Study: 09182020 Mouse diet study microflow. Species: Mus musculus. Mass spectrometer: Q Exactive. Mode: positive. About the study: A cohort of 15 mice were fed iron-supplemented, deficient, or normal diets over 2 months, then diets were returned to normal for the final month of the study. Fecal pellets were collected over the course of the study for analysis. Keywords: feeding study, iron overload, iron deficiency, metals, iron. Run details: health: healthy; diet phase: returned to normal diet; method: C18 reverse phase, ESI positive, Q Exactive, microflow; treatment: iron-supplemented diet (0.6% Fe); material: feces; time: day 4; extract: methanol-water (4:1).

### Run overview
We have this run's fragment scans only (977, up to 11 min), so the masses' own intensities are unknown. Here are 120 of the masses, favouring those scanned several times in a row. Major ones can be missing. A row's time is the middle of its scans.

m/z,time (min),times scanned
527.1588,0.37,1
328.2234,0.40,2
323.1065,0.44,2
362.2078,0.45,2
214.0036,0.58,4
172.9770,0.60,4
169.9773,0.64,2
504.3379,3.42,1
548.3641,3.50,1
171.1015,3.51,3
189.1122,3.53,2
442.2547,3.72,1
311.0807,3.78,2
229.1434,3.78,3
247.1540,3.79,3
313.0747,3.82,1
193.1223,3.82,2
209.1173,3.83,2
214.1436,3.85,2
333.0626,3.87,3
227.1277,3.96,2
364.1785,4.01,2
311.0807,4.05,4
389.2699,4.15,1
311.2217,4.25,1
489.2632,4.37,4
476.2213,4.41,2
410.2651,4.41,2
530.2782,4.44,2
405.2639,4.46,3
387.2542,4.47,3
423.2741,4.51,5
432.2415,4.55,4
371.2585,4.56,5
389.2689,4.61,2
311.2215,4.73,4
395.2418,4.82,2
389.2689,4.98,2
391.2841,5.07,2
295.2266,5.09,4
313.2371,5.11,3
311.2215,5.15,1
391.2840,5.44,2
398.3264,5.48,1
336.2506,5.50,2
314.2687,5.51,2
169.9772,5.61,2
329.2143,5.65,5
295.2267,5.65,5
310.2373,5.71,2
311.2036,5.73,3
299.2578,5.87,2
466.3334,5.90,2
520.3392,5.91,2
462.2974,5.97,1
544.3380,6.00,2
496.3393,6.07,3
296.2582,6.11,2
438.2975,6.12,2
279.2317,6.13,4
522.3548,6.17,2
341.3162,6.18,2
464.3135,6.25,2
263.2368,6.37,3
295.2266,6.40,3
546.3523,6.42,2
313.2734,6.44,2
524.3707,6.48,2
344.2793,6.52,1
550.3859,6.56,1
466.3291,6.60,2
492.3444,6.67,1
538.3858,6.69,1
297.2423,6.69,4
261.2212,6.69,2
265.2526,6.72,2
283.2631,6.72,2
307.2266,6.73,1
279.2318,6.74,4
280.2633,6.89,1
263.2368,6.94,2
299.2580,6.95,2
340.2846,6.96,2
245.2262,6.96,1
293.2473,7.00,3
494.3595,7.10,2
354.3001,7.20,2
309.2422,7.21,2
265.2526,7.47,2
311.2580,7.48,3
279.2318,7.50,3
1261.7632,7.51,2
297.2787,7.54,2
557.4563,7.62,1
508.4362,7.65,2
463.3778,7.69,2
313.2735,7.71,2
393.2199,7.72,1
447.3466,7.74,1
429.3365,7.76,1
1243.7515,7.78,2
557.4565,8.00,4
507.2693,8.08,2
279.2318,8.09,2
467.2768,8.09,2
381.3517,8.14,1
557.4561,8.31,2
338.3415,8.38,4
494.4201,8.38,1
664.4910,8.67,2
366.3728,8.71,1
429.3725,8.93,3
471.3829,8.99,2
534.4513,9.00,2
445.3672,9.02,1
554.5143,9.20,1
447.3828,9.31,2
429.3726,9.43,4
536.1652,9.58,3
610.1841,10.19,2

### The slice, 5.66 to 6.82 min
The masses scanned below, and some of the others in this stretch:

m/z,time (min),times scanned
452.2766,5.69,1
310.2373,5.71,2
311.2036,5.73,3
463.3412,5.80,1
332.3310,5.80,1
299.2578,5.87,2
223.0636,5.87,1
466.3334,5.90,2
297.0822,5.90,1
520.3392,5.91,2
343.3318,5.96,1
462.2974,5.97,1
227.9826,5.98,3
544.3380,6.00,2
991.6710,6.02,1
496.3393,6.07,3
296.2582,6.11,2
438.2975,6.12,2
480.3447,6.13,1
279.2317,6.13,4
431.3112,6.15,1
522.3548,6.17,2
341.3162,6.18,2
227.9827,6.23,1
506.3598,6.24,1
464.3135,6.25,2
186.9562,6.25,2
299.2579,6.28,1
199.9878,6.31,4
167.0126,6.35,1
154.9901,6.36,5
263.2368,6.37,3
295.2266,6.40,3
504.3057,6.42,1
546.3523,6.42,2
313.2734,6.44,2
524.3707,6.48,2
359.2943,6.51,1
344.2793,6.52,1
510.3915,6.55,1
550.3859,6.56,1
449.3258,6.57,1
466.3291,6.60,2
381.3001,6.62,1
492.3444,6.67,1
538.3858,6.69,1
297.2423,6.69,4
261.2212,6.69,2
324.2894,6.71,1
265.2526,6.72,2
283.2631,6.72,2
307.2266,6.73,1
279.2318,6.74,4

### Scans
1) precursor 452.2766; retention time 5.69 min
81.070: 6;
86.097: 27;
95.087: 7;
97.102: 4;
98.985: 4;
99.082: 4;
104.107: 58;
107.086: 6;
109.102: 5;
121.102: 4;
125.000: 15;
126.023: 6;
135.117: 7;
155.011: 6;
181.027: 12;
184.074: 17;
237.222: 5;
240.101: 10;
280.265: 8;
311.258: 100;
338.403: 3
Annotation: Ion formula C21H43NO7P+; adduct and structure open. (p = 1.00). Likely class: Glycerophospholipids.
Peak formulas, by exact mass: 280.265: C18H34NO+; 240.101: C8H19NO5P+; 237.222: C16H29O+; 184.074: C5H15NO4P+; 181.027: C5H10O5P+; 155.011: C3H8O5P+; 135.117: C10H15+; 125.000: C2H6O4P+; 109.102: C8H13+; 107.086: C8H11+; 104.107: C5H14NO+; 98.985: H4O4P+; 97.102: C7H13+; 95.087: C7H11+; 86.097: C5H12N+; 81.070: C6H9+

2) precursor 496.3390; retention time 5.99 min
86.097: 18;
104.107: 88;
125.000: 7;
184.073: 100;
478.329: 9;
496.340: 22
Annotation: lysophosphatidylcholine; LPC 16:0; C24H50NO7P; [M+H]+.
Peak formulas, by exact mass: 496.340: precursor; 184.073: C5H15NO4P+; 125.000: C2H6O4P+; 104.107: C5H14NO+; 86.097: C5H12N+

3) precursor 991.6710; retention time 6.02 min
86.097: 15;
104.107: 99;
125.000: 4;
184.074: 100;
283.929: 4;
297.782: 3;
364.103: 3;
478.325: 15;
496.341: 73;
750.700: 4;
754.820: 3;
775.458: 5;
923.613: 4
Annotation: Appears at about the same time as scan 2, and together they fit one molecule, C24H50NO7P, as [M+H]+ there and [2M+H]+ here. So this ion is probably C48H101N2O14P2+.
Peak formulas, by exact mass: 923.613: C43H93N2O14P2+ (C5H8 lost); 496.341: C24H51NO7P+; 184.074: C5H15NO4P+; 104.107: C5H14NO+; 86.097: C5H12N+

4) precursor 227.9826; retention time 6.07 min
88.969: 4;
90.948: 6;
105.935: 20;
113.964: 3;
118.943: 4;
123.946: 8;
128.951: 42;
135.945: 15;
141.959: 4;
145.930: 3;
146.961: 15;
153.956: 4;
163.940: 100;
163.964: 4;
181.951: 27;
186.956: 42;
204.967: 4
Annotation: Likely inorganic or metal-containing ion. (p = 0.80)

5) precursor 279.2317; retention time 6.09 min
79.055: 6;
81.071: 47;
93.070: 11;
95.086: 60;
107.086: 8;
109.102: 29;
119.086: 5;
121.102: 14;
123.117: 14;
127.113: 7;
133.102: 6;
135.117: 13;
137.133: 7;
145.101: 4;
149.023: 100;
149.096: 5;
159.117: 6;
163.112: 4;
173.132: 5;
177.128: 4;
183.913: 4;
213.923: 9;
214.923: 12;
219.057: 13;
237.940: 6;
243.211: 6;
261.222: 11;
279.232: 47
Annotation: Ion formula C18H31O2+; adduct and structure open. (p = 1.00).
Peak formulas, by exact mass: 279.232: precursor; 261.222: C18H29O+ (H2O lost); 243.211: C18H27+ (2 H2O lost); 177.128: C12H17O+; 163.112: C11H15O+; 149.096: C10H13O+; 145.101: C11H13+; 137.133: C10H17+; 135.117: C10H15+; 133.102: C10H13+; 127.113: C8H15O+; 123.117: C9H15+; 119.086: C9H11+; 109.102: C8H13+; 107.086: C8H11+; 95.086: C7H11+; 93.070: C7H9+; 81.071: C6H9+; 79.055: C6H7+

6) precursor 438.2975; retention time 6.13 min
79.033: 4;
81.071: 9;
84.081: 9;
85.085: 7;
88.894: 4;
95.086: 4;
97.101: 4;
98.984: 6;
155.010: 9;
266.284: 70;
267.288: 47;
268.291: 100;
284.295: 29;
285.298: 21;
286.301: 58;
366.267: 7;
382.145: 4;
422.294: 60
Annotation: Ion formula C21H45NO6P+; adduct and structure open.

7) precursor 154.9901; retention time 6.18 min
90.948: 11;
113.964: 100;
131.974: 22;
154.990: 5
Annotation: Likely inorganic or metal-containing ion. (p = 0.80)

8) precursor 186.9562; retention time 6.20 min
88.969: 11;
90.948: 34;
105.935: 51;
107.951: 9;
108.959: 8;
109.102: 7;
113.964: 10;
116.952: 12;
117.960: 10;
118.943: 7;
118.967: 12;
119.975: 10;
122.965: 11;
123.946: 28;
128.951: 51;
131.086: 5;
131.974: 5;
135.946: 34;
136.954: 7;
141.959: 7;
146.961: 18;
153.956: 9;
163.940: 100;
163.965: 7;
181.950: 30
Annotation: Likely inorganic or metal-containing ion. (p = 0.80)

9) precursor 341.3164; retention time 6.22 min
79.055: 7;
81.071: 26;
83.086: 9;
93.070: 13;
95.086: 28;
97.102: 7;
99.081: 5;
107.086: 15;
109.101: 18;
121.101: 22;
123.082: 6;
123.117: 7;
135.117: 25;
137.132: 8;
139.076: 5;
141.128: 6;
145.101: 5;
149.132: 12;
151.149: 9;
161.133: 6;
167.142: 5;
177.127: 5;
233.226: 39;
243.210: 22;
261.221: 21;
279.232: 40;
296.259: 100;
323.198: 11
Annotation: Mass differences fit C2H7N to 296.259. Low-mass fragments fit 151.149 C11H19+, 141.128 C9H17O+, 139.076 C8H11O2+, 135.117 C10H15+, 123.117 C9H15+, 109.101 C8H13+, 107.086 C8H11+, 99.081 C6H11O+, 97.102 C7H13+, 95.086 C7H11+, 93.070 C7H9+, 83.086 C6H11+, 79.055 C6H7+. Formula: undetermined. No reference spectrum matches.

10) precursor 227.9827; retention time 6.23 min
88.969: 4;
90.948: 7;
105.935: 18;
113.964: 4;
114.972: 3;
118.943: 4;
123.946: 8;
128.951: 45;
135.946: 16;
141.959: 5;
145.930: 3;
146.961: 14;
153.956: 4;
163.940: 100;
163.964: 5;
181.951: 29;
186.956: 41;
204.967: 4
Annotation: Likely inorganic or metal-containing ion. (p = 0.80)

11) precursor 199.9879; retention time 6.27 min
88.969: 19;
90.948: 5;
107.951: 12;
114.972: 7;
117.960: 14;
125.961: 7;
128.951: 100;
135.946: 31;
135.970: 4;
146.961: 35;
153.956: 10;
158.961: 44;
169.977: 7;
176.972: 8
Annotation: Likely inorganic or metal-containing ion. (p = 0.80)

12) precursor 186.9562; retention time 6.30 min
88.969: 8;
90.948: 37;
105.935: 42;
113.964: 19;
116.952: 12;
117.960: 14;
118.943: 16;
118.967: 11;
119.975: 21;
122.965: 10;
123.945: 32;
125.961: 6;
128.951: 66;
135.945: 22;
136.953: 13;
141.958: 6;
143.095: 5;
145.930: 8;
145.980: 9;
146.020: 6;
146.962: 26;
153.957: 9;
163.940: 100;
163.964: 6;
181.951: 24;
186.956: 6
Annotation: Likely inorganic or metal-containing ion. (p = 0.80)

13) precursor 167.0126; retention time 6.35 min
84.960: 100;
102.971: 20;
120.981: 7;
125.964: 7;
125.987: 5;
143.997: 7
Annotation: Likely inorganic or metal-containing ion. (p = 0.80)

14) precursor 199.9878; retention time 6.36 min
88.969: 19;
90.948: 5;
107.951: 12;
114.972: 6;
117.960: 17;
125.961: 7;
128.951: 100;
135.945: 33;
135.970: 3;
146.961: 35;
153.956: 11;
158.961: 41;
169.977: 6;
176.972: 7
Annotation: Likely inorganic or metal-containing ion. (p = 0.80)

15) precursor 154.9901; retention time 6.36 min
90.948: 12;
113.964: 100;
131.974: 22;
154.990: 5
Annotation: Likely inorganic or metal-containing ion. (p = 0.80)

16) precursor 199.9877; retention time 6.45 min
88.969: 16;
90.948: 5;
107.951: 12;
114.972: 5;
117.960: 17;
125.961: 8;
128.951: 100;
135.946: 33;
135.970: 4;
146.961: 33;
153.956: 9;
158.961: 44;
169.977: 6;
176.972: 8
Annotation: Likely inorganic or metal-containing ion. (p = 0.80)

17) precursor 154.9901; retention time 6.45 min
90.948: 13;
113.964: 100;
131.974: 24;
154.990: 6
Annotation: Likely inorganic or metal-containing ion. (p = 0.80)

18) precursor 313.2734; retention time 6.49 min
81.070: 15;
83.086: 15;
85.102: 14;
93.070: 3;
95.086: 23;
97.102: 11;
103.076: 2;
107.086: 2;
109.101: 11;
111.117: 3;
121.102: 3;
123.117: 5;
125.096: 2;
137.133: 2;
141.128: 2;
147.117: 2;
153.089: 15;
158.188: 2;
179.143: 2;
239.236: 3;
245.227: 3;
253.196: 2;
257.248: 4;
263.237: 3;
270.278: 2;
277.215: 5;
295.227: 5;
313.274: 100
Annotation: Tentatively the lipid MG 16:0 (C19H38O4, [M+H-H2O]+). (p = 0.51).
Peak formulas, by exact mass: 313.274: precursor; 263.237: C18H31O+; 257.248: C16H33O2+ (C3H4O lost); 245.227: C18H29+; 147.117: C11H15+; 141.128: C9H17O+; 137.133: C10H17+; 125.096: C8H13O+; 123.117: C9H15+; 111.117: C8H15+; 109.101: C8H13+; 107.086: C8H11+; 103.076: C5H11O2+; 97.102: C7H13+; 95.086: C7H11+; 93.070: C7H9+; 85.102: C6H13+; 83.086: C6H11+; 81.070: C6H9+

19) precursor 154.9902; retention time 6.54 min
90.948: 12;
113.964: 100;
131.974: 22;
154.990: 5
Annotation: Likely inorganic or metal-containing ion. (p = 0.80)

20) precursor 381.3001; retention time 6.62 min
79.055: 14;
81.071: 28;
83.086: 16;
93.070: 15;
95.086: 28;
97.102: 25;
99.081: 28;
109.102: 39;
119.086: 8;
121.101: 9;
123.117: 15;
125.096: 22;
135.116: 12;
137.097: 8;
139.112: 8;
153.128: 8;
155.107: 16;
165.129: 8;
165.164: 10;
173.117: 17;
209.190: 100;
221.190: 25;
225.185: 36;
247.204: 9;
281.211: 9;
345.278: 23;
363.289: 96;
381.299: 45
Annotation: Ion formula probably C23H41O4+. (p = 0.85).
Peak formulas, by exact mass: 381.299: precursor; 281.211: C17H29O3+; 225.185: C14H25O2+; 221.190: C15H25O+; 209.190: C14H25O+; 173.117: C9H17O3+; 165.164: C12H21+; 165.129: C11H17O+; 155.107: C9H15O2+; 153.128: C10H17O+; 139.112: C9H15O+; 137.097: C9H13O+; 135.116: C10H15+; 125.096: C8H13O+; 123.117: C9H15+; 119.086: C9H11+; 109.102: C8H13+; 99.081: C6H11O+; 97.102: C7H13+; 95.086: C7H11+; 93.070: C7H9+; 83.086: C6H11+; 81.071: C6H9+; 79.055: C6H7+

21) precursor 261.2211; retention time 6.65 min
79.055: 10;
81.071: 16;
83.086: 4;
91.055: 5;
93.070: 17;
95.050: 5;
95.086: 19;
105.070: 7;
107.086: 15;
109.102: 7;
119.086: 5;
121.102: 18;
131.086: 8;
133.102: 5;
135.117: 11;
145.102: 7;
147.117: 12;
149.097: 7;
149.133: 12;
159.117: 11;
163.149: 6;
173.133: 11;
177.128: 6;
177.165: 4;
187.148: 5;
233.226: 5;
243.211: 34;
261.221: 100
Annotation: Ion formula C18H29O+; adduct and structure open. (p = 1.00). Likely class: Fatty Acyls.
Peak formulas, by exact mass: 261.221: precursor; 243.211: C18H27+ (H2O lost); 233.226: C17H29+ (CO lost); 187.148: C14H19+ (C4H10O lost); 177.165: C13H21+ (C5H8O lost); 177.128: C12H17O+ (C6H12 lost); 173.133: C13H17+ (C5H12O lost); 163.149: C12H19+ (C6H10O lost); 159.117: C12H15+; 149.133: C11H17+; 149.097: C10H13O+; 147.117: C11H15+; 145.102: C11H13+; 135.117: C10H15+; 133.102: C10H13+; 131.086: C10H11+; 119.086: C9H11+; 109.102: C8H13+; 107.086: C8H11+; 105.070: C8H9+; 95.086: C7H11+; 95.050: C6H7O+; 93.070: C7H9+; 91.055: C7H7+; 83.086: C6H11+; 81.071: C6H9+; 79.055: C6H7+

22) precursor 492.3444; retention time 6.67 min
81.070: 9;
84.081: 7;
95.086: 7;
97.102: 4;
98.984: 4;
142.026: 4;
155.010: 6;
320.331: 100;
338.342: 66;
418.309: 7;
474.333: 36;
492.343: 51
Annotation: Low-mass fragments fit 95.086 C7H11+, 84.081 C5H10N+, 81.070 C6H9+. Formula: undetermined. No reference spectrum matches.

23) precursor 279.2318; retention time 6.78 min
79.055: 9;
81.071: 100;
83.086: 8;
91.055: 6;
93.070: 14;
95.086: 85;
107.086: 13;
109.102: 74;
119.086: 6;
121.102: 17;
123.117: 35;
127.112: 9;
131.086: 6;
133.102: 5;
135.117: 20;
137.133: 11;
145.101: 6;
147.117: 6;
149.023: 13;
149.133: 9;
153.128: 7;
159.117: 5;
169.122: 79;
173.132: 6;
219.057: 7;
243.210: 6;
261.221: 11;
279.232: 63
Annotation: C18H30O2, [M+H]+: FA 18:3 or an isomer (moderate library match).
Peak formulas, by exact mass: 279.232: precursor; 261.221: C18H29O+ (H2O lost); 149.133: C11H17+; 147.117: C11H15+; 145.101: C11H13+; 137.133: C10H17+; 135.117: C10H15+; 133.102: C10H13+; 131.086: C10H11+; 123.117: C9H15+; 119.086: C9H11+; 109.102: C8H13+; 107.086: C8H11+; 95.086: C7H11+; 93.070: C7H9+; 91.055: C7H7+; 83.086: C6H11+; 81.071: C6H9+; 79.055: C6H7+

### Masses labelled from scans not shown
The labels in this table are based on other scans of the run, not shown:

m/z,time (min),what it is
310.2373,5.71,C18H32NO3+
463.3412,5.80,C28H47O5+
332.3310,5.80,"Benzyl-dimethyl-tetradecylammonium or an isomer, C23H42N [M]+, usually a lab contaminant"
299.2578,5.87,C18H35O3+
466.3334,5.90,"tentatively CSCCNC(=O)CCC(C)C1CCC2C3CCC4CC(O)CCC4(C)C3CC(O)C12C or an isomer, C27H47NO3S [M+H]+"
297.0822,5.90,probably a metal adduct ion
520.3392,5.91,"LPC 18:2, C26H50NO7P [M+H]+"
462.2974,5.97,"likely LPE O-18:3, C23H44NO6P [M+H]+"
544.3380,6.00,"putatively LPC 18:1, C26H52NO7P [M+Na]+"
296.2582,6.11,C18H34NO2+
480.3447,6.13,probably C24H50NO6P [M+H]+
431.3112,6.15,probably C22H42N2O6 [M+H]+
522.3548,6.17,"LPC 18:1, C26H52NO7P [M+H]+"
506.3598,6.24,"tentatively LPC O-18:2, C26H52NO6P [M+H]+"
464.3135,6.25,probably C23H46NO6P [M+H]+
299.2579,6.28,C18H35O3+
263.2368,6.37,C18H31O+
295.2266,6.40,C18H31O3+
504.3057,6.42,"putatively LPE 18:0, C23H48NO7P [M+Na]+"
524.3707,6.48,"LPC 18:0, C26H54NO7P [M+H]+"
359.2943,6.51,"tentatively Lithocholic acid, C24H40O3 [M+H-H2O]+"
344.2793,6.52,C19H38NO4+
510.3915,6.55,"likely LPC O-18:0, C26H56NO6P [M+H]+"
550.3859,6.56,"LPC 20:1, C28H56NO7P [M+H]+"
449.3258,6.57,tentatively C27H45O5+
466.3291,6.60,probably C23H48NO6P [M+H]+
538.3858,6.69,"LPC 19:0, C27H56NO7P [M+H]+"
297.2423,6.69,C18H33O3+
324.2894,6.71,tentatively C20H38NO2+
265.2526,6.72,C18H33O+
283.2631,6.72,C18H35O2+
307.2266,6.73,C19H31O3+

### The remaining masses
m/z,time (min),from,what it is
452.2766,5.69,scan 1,C21H43NO7P+
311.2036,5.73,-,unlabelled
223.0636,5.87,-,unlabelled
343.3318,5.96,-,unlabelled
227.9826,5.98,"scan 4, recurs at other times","probably an inorganic or metal-containing ion (perhaps background, or a peak's tail)"
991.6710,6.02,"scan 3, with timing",probably [2M+H]+ of the molecule that gives 496.3393 (LPC 16:0)
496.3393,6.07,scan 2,"LPC 16:0, C24H50NO7P [M+H]+"
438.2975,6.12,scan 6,probably C21H45NO6P+
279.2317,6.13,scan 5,C18H31O2+
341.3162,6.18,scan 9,unlabelled
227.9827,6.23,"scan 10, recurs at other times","probably an inorganic or metal-containing ion (perhaps background, or a peak's tail)"
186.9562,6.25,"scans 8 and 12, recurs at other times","probably an inorganic or metal-containing ion (perhaps background, or a peak's tail)"
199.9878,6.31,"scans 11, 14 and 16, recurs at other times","probably an inorganic or metal-containing ion (perhaps background, or a peak's tail)"
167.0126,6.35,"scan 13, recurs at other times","probably an inorganic or metal-containing ion (perhaps background, or a peak's tail)"
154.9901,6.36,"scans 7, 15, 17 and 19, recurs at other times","probably an inorganic or metal-containing ion (perhaps background, or a peak's tail)"
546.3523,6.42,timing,probably [M+Na]+ of the molecule that gives 524.3707 (LPC 18:0)
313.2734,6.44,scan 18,"tentatively MG 16:0, C19H38O4 [M+H-H2O]+"
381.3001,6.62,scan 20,tentatively C23H41O4+
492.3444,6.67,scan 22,unlabelled
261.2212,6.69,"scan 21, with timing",probably [M+H-H2O]+ of the molecule that gives 279.2318 (tentatively FA 18:3 or an isomer)
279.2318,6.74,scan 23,"tentatively FA 18:3 or an isomer, C18H30O2 [M+H]+"

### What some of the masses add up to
- At 6.07 min, 2 masses probably come from one molecule, LPC 16:0 (C24H50NO7P): 496.3393 [M+H]+ and 991.6710 [2M+H]+.
- At 6.48 min, 2 masses probably come from one molecule, LPC 18:0 (C26H54NO7P): 524.3707 [M+H]+ and 546.3523 [M+Na]+.
- At 6.74 min, 2 masses probably come from one molecule, tentatively FA 18:3 or an isomer (C18H30O2): 279.2318 [M+H]+ and 261.2212 [M+H-H2O]+.